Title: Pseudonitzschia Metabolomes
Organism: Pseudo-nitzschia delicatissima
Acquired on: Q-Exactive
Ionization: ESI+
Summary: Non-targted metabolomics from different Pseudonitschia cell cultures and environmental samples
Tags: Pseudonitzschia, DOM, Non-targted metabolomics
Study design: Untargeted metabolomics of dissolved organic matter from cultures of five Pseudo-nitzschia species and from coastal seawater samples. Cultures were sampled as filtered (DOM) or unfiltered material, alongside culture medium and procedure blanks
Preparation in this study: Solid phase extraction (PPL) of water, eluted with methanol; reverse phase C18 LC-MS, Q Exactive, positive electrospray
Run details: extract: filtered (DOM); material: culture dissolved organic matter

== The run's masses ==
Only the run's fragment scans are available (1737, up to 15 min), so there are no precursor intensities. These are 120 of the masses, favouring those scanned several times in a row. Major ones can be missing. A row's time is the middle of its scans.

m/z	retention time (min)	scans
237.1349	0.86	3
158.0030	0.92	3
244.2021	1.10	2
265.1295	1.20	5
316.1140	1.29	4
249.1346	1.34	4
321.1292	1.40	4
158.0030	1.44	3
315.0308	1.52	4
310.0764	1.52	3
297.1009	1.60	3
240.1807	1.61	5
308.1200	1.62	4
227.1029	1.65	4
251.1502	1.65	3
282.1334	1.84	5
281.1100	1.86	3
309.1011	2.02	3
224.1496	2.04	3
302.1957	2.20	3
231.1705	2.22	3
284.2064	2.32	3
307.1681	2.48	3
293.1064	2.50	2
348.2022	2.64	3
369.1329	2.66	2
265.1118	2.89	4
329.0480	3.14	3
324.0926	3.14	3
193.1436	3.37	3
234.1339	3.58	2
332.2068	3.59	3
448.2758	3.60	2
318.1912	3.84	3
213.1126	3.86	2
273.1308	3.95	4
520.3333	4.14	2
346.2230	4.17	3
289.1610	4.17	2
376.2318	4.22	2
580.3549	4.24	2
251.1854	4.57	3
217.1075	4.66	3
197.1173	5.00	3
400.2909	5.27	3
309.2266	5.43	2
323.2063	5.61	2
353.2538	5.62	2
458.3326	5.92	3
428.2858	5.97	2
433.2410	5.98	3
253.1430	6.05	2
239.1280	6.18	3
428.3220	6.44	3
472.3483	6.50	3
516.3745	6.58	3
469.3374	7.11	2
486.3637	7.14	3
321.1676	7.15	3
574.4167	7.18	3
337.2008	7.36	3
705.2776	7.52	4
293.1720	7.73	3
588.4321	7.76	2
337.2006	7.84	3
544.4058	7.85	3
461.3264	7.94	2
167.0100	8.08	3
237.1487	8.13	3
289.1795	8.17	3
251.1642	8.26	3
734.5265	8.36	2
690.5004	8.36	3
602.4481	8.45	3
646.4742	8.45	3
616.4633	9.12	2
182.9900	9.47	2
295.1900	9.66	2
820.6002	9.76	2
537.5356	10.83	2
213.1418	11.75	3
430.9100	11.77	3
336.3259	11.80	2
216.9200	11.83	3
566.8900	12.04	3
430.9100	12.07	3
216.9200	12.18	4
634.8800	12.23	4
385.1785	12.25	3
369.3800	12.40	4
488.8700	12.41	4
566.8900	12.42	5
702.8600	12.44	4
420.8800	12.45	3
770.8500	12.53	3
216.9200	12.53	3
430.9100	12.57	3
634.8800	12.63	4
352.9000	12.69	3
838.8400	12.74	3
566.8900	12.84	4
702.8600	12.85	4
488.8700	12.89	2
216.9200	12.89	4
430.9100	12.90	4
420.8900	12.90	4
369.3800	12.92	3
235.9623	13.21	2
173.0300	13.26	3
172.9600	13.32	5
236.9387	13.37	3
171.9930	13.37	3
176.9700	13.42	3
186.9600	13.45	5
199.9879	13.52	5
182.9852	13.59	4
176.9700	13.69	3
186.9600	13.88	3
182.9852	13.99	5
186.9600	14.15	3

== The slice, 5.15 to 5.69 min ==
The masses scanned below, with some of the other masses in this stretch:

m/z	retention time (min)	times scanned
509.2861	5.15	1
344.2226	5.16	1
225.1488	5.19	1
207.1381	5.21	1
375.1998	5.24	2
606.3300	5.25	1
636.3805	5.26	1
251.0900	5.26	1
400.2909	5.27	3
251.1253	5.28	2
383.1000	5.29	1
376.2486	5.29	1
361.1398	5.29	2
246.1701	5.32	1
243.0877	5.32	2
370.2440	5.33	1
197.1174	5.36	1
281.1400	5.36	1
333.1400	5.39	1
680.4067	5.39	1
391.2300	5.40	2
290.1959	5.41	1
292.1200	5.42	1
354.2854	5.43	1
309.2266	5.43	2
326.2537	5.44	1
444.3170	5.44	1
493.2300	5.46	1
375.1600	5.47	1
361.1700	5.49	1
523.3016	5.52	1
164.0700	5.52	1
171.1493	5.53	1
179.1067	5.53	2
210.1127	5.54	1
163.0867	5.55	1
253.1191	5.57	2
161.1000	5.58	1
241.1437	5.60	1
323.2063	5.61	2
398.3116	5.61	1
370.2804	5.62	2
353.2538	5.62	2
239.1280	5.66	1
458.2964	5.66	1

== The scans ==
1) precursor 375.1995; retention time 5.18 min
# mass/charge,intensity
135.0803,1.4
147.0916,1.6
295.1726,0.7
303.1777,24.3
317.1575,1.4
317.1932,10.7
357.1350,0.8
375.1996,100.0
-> C16H32NaO8+; most likely C16H32O8 as [M+Na]+. No structure assigned.
Fragment ions:
- 135.0803: C9H11O+
- 303.1777: C13H28NaO6+ (loss of C3H4O2)
- 317.1575: C13H26NaO7+ (loss of C3H6O)
- 317.1932: C14H30NaO6+ (loss of C2H2O2)
- 375.1996: precursor

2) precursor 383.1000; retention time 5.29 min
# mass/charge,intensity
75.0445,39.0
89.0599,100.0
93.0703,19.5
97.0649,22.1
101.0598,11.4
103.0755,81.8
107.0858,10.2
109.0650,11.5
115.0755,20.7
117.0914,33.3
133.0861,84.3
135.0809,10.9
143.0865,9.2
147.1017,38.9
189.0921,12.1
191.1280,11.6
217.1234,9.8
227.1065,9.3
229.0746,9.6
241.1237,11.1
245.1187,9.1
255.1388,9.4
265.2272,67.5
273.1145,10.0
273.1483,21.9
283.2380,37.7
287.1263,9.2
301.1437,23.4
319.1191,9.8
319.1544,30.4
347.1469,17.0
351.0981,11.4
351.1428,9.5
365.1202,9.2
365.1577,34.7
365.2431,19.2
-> Small ions: 147.1017 C7H15O3+, 135.0809 C9H11O+, 133.0861 C6H13O3+, 117.0914 C6H13O2+, 115.0755 C6H11O2+, 109.0650 C7H9O+, 107.0858 C8H11+, 103.0755 C5H11O2+, 101.0598 C5H9O2+, 97.0649 C6H9O+, 93.0703 C7H9+, 89.0599 C4H9O2+, 75.0445 C3H7O2+. Possible markers: 133.0861 (polyethylene glycol unit), 89.0599 (polyethylene glycol unit).

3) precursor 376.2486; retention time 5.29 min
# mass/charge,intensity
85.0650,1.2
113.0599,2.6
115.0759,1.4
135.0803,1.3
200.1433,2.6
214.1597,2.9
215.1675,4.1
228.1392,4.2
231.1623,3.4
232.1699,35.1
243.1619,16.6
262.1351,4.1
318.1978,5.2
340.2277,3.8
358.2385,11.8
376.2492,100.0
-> The ion is C22H34NO4+.
Fragment ions:
- 113.0599: C6H9O2+
- 115.0759: C6H11O2+
- 200.1433: C14H18N+
- 214.1597: C15H20N+
- 215.1675: C15H21N+•
- 228.1392: C15H18NO+
- 232.1699: C15H22NO+
- 243.1619: C16H21NO+•
- 262.1351: C19H18O+•
- 340.2277: C22H30NO2+ (loss of 2 H2O)
- 358.2385: C22H32NO3+ (loss of H2O)
- 376.2492: precursor

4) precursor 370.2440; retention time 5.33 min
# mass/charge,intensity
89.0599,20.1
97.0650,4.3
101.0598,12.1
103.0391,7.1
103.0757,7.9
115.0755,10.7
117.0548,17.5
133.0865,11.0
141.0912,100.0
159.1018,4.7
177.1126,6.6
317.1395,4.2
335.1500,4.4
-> C16H36NO8+; most likely C16H32O8 as [M+NH4]+. No structure assigned.
Fragment ions:
- 89.0599: C4H9O2+
- 97.0650: C6H9O+
- 101.0598: C5H9O2+
- 103.0391: C4H7O3+
- 103.0757: C5H11O2+
- 115.0755: C6H11O2+
- 117.0548: C5H9O3+
- 133.0865: C6H13O3+
- 141.0912: C8H13O2+
- 159.1018: C8H15O3+
- 177.1126: C8H17O4+

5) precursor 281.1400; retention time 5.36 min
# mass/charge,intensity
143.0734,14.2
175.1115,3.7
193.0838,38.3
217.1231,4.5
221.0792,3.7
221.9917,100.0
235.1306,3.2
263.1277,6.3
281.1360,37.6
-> C15H21O5+; most likely C15H20O5 as [M+H]+. No structure assigned. Much of the strong signal is not assigned to this ion.

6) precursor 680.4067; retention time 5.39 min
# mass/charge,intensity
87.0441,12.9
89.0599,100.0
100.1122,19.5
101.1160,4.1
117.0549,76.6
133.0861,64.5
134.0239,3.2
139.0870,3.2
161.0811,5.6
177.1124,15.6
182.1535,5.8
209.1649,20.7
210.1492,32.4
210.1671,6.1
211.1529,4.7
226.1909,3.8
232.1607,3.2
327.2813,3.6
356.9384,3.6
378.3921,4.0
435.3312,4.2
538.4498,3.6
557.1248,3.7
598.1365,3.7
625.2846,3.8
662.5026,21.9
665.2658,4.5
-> The ion is C29H62NO16+.
Fragment ions:
- 87.0441: C4H7O2+
- 89.0599: C4H9O2+
- 117.0549: C5H9O3+
- 133.0861: C6H13O3+
- 161.0811: C7H13O4+
- 177.1124: C8H17O4+
- 182.1535: C11H20NO+
- 210.1492: C12H20NO2+
- 435.3312: C23H47O7+

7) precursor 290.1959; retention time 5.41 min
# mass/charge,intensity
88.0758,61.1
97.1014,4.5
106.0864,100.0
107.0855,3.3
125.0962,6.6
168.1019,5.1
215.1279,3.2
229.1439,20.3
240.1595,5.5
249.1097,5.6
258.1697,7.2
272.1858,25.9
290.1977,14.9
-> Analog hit: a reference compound | O=C(CCCCCCCCCO)N(CCO)CCO | [M+H]+ | delta +13.9793 | +O -H2. (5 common, 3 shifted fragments) Ion C14H28NO5+, neutral C14H27NO5. The formula is firmer than the structure.
Fragment ions:
- 88.0758: C4H10NO+
- 97.1014: C7H13+
- 106.0864: C4H12NO2+
- 107.0855: C8H11+
- 125.0962: C8H13O+
- 229.1439: C12H21O4+ (loss of C2H7NO)
- 272.1858: C14H26NO4+ (loss of H2O)
- 290.1977: precursor

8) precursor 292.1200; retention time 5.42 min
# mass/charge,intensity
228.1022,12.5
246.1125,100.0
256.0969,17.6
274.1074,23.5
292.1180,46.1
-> Ion formula probably C15H18NO5+.
Fragment ions:
- 228.1022: C14H14NO2+ (loss of CH2O2 + H2O)
- 246.1125: C14H16NO3+ (loss of CH2O2)
- 256.0969: C15H14NO3+ (loss of 2 H2O)
- 274.1074: C15H16NO4+ (loss of H2O)
- 292.1180: precursor

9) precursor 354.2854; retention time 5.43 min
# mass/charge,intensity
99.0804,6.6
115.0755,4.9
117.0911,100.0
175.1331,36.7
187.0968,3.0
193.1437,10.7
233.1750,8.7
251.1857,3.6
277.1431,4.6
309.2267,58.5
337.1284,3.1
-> C17H40NO6+; most likely C17H36O6 as [M+NH4]+. No structure assigned. Class: Organooxygen compounds.
Fragment ions:
- 99.0804: C6H11O+
- 115.0755: C6H11O2+
- 117.0911: C6H13O2+
- 175.1331: C9H19O3+
- 193.1437: C9H21O4+
- 309.2267: C15H33O6+ (loss of C2H7N)
Candidates for C17H36O6 [M+NH4]+, with the chance of each:
- 0.43 CCOCC(C)OCC(C)OCC(C)OCC(C)OCC(C)O
- 0.11 CCOC(C)COC(C)COC(C)COC(C)COC(C)CO
- 0.03 CCOCCCOCCCOCCCOCCCOCCCO (in silico)
- 0.43 not listed

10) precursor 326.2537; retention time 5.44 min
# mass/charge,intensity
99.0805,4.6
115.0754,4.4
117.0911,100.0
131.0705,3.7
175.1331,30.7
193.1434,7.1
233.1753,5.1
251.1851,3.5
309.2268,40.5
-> [M+NH4]+ of C15H32O6; a weak lead is PPG (5), CC(O)COC(C)COC(C)COC(C)COC(C)CO or something close to it. Class: Organooxygen compounds.
Fragment ions:
- 99.0805: C6H11O+
- 115.0754: C6H11O2+
- 117.0911: C6H13O2+
- 175.1331: C9H19O3+
- 193.1434: C9H21O4+
- 233.1753: C12H25O4+
- 309.2268: C15H33O6+ (loss of NH3)
Candidates for C15H32O6 [M+NH4]+, with the chance of each:
- 0.33 PPG (5), CC(O)COC(C)COC(C)COC(C)COC(C)CO
- 0.22 OCCCOCCCOCCCOCCCOCCCO
- 0.06 CC(O)COCC(C)OCC(C)OCC(C)OCC(C)O (in silico)
- 0.04 CC(O)COC(C)COCC(C)OCC(C)OCC(C)O
- 0.03 CC(O)COCC(C)OC(C)COCC(C)OC(C)CO
- 0.32 not listed

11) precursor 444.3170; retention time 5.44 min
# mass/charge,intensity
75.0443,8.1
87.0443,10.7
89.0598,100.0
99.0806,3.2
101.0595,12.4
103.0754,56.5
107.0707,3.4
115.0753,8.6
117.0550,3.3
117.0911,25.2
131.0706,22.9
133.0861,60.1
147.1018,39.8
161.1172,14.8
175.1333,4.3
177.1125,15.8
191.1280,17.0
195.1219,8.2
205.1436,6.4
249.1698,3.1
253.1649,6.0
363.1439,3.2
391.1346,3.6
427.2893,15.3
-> C20H46NO9+; most likely C20H42O9 as [M+NH4]+. No structure assigned.
Fragment ions:
- 75.0443: C3H7O2+
- 87.0443: C4H7O2+
- 89.0598: C4H9O2+
- 101.0595: C5H9O2+
- 103.0754: C5H11O2+
- 115.0753: C6H11O2+
- 117.0911: C6H13O2+
- 131.0706: C6H11O3+
- 133.0861: C6H13O3+
- 147.1018: C7H15O3+
- 161.1172: C8H17O3+
- 175.1333: C9H19O3+
- 177.1125: C8H17O4+
- 191.1280: C9H19O4+
- 205.1436: C10H21O4+
- 253.1649: C11H25O6+
- 427.2893: C20H43O9+ (loss of NH3)

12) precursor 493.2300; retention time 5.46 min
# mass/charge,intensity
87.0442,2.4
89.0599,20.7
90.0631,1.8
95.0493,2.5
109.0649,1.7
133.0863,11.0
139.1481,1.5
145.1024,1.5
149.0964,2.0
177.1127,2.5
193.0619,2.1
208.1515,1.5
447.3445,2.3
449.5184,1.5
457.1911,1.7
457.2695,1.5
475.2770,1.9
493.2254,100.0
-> Small ions: 149.0964 C10H13O+, 139.1481 C10H19+, 133.0863 C6H13O3+, 109.0649 C7H9O+, 95.0493 C6H7O+, 89.0599 C4H9O2+, 87.0442 C4H7O2+. Possible markers: 133.0863 (polyethylene glycol unit), 89.0599 (polyethylene glycol unit). Ranked ion formulas (unconfirmed): C23H33N4O8+, score 0.10.

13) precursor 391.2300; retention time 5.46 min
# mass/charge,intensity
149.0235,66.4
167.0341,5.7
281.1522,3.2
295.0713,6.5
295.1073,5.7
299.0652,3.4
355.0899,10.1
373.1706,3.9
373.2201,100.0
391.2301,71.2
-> Mass differences fit H2O to 373.2201. Ranked ion formulas (unconfirmed): C23H35O3S+, score 0.24.

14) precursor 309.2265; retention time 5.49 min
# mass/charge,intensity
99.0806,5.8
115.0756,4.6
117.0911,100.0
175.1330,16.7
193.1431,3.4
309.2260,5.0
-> Appears at about the same time as scan 10, and together they fit one molecule, C15H32O6, as [M+NH4]+ there and [M+H]+ here. That would make the ion C15H33O6+.
Fragment ions:
- 99.0806: C6H11O+
- 115.0756: C6H11O2+
- 117.0911: C6H13O2+
- 175.1330: C9H19O3+
- 309.2260: precursor
Candidates for C15H32O6 [M+H]+, with the chance of each:
- 0.20 PPG (5), CC(O)COC(C)COC(C)COC(C)COC(C)CO
- 0.10 OCCCOCCCOCCCOCCCOCCCO
- 0.08 CC(O)COCC(C)OC(C)COCC(C)OC(C)CO
- 0.05 CC(O)COC(C)COCC(C)OCC(C)OCC(C)O
- 0.03 CC(O)COCC(C)OCC(C)OCC(C)OCC(C)O (in silico)
- 0.54 not listed

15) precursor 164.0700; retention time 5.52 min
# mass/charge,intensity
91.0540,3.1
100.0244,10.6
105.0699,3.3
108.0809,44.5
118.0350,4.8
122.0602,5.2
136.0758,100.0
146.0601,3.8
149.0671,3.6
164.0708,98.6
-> The ion is C9H10NO2+.
Fragment ions:
- 108.0809: C7H10N+ (loss of C2O2)
- 122.0602: C7H8NO+ (loss of C2H2O)
- 136.0758: C8H10NO+ (loss of CO)
- 164.0708: precursor

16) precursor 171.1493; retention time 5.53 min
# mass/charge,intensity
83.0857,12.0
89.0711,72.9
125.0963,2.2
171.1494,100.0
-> C9H19N2O+; most likely C9H18N2O as [M+H]+. No structure assigned.
Fragment ions:
- 83.0857: C6H11+ (loss of C3H8N2O)
- 89.0711: C3H9N2O+ (loss of C6H10)
- 171.1494: precursor
Candidates for C9H18N2O [M+H]+, with the chance of each:
- 0.08 2-amino-N-cyclohexylpropanamide, CC(N)C(=O)NC1CCCCC1
- 0.04 2-(methylamino)-N-(1-methylcyclopentyl)acetamide, CNCC(=O)NC1(C)CCCC1
- 0.04 1-Cyclohexyl-3-ethylurea, CCNC(=O)NC1CCCCC1
- 0.84 not listed

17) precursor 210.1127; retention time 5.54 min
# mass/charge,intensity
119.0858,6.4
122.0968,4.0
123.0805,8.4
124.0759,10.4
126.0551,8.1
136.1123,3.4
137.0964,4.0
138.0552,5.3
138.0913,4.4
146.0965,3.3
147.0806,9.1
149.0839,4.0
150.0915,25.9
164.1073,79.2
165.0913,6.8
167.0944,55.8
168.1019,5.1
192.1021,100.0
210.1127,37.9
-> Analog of 5-Methylmellein (Cc1ccc(O)c2c1CC(C)OC2=O); mass difference +17.0265, +H3N. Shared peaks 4, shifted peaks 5. That gives C11H16NO3+. The formula is firmer than the structure.
Fragment ions:
- 119.0858: C9H11+ (loss of C2H5NO3)
- 123.0805: C8H11O+ (loss of C3H5NO2)
- 124.0759: C7H10NO+ (loss of C4H6O2)
- 136.1123: C9H14N+ (loss of C2H2O3)
- 146.0965: C10H12N+ (loss of CH2O2 + H2O)
- 147.0806: C10H11O+ (loss of CH5NO2)
- 164.1073: C10H14NO+ (loss of CH2O2)
- 165.0913: C10H13O2+ (loss of CH3NO)
- 192.1021: C11H14NO2+ (loss of H2O)
- 210.1127: precursor

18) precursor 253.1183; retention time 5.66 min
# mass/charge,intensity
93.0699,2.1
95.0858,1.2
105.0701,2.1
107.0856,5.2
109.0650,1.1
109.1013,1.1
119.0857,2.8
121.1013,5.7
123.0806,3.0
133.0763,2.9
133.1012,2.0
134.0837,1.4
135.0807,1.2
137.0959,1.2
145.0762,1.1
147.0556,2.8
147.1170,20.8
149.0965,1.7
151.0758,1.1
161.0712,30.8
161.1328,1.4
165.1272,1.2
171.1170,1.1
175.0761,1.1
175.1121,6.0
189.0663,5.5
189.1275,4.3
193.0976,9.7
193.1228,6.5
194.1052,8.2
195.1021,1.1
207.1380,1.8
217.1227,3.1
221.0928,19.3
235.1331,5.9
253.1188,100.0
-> C12H17N2O4+; most likely C12H16N2O4 as [M+H]+. No structure assigned.
Fragment ions:
- 93.0699: C7H9+
- 105.0701: C8H9+
- 107.0856: C8H11+
- 119.0857: C9H11+
- 121.1013: C9H13+
- 123.0806: C8H11O+
- 133.0763: C8H9N2+
- 133.1012: C10H13+
- 135.0807: C9H11O+
- 147.0556: C8H7N2O+
- 147.1170: C11H15+
- 149.0965: C10H13O+
- 161.0712: C9H9N2O+ (loss of C3H8O3)
- 189.0663: C10H9N2O2+
- 193.0976: C10H13N2O2+ (loss of C2H4O2)
- 194.1052: C10H14N2O2+•
- 221.0928: C11H13N2O3+ (loss of CH4O)
- 253.1188: precursor
Candidates for C12H16N2O4 [M+H]+, with the chance of each:
- 0.11 methyl 3-[5-(3-methoxy-3-oxopropyl)pyrazin-2-yl]propanoate, COC(=O)CCc1cnc(CCC(=O)OC)cn1
- 0.89 not listed

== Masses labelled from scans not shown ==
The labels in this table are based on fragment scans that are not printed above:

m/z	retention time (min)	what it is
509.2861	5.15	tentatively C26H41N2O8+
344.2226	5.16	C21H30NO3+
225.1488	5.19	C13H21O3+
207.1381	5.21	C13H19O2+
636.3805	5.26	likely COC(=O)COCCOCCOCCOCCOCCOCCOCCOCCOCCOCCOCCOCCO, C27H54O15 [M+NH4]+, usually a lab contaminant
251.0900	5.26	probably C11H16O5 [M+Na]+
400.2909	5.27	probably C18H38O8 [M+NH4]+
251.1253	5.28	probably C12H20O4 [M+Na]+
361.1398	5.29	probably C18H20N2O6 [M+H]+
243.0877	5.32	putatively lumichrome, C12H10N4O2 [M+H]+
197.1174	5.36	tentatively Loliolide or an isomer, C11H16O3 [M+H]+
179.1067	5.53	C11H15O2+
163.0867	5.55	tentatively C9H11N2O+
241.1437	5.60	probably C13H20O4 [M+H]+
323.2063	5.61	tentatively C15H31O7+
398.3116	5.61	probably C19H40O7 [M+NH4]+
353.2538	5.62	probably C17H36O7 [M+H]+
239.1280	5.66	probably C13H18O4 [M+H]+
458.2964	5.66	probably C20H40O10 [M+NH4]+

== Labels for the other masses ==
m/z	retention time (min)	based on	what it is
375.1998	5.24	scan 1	probably C16H32O8 [M+Na]+
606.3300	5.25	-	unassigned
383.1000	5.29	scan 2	unassigned
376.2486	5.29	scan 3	C22H34NO4+
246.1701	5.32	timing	probably [M+NH4]+ of the molecule that gives 251.1253 (C12H20O4)
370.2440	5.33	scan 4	probably C16H32O8 [M+NH4]+
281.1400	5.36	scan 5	probably C15H20O5 [M+H]+ (the spectrum may be mixed)
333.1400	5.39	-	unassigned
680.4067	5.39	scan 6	C29H62NO16+, in a PEG-type series, so probably a contaminant
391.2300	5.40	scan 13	unassigned
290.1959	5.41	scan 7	probably C14H27NO5 [M+H]+
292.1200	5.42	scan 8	tentatively C15H18NO5+
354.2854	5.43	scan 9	probably C17H36O6 [M+NH4]+
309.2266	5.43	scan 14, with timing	probably [M+H]+ of the molecule that gives 326.2537 (tentatively PPG (5) or an isomer), usually a lab contaminant
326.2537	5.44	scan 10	tentatively PPG (5) or an isomer, C15H32O6 [M+NH4]+, usually a lab contaminant
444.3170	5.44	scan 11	probably C20H42O9 [M+NH4]+
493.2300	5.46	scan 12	unassigned
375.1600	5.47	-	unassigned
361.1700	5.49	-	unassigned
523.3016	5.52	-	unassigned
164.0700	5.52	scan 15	C9H10NO2+
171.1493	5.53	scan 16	probably C9H18N2O [M+H]+
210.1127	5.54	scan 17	C11H16NO3+
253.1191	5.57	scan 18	probably C12H16N2O4 [M+H]+
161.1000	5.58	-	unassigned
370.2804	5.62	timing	probably [M+NH4]+ of the molecule that gives 353.2538 (C17H36O7)

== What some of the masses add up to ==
- At 5.28 min, 2 masses probably come from one molecule, C12H20O4: 251.1253 [M+Na]+ and 246.1701 [M+NH4]+.
- At 5.44 min, 2 masses probably come from one molecule, tentatively PPG (5) or an isomer (C15H32O6), usually a lab contaminant: 326.2537 [M+NH4]+ and 309.2266 [M+H]+.
- At 5.62 min, 2 masses probably come from one molecule, C17H36O7: 353.2538 [M+H]+ and 370.2804 [M+NH4]+.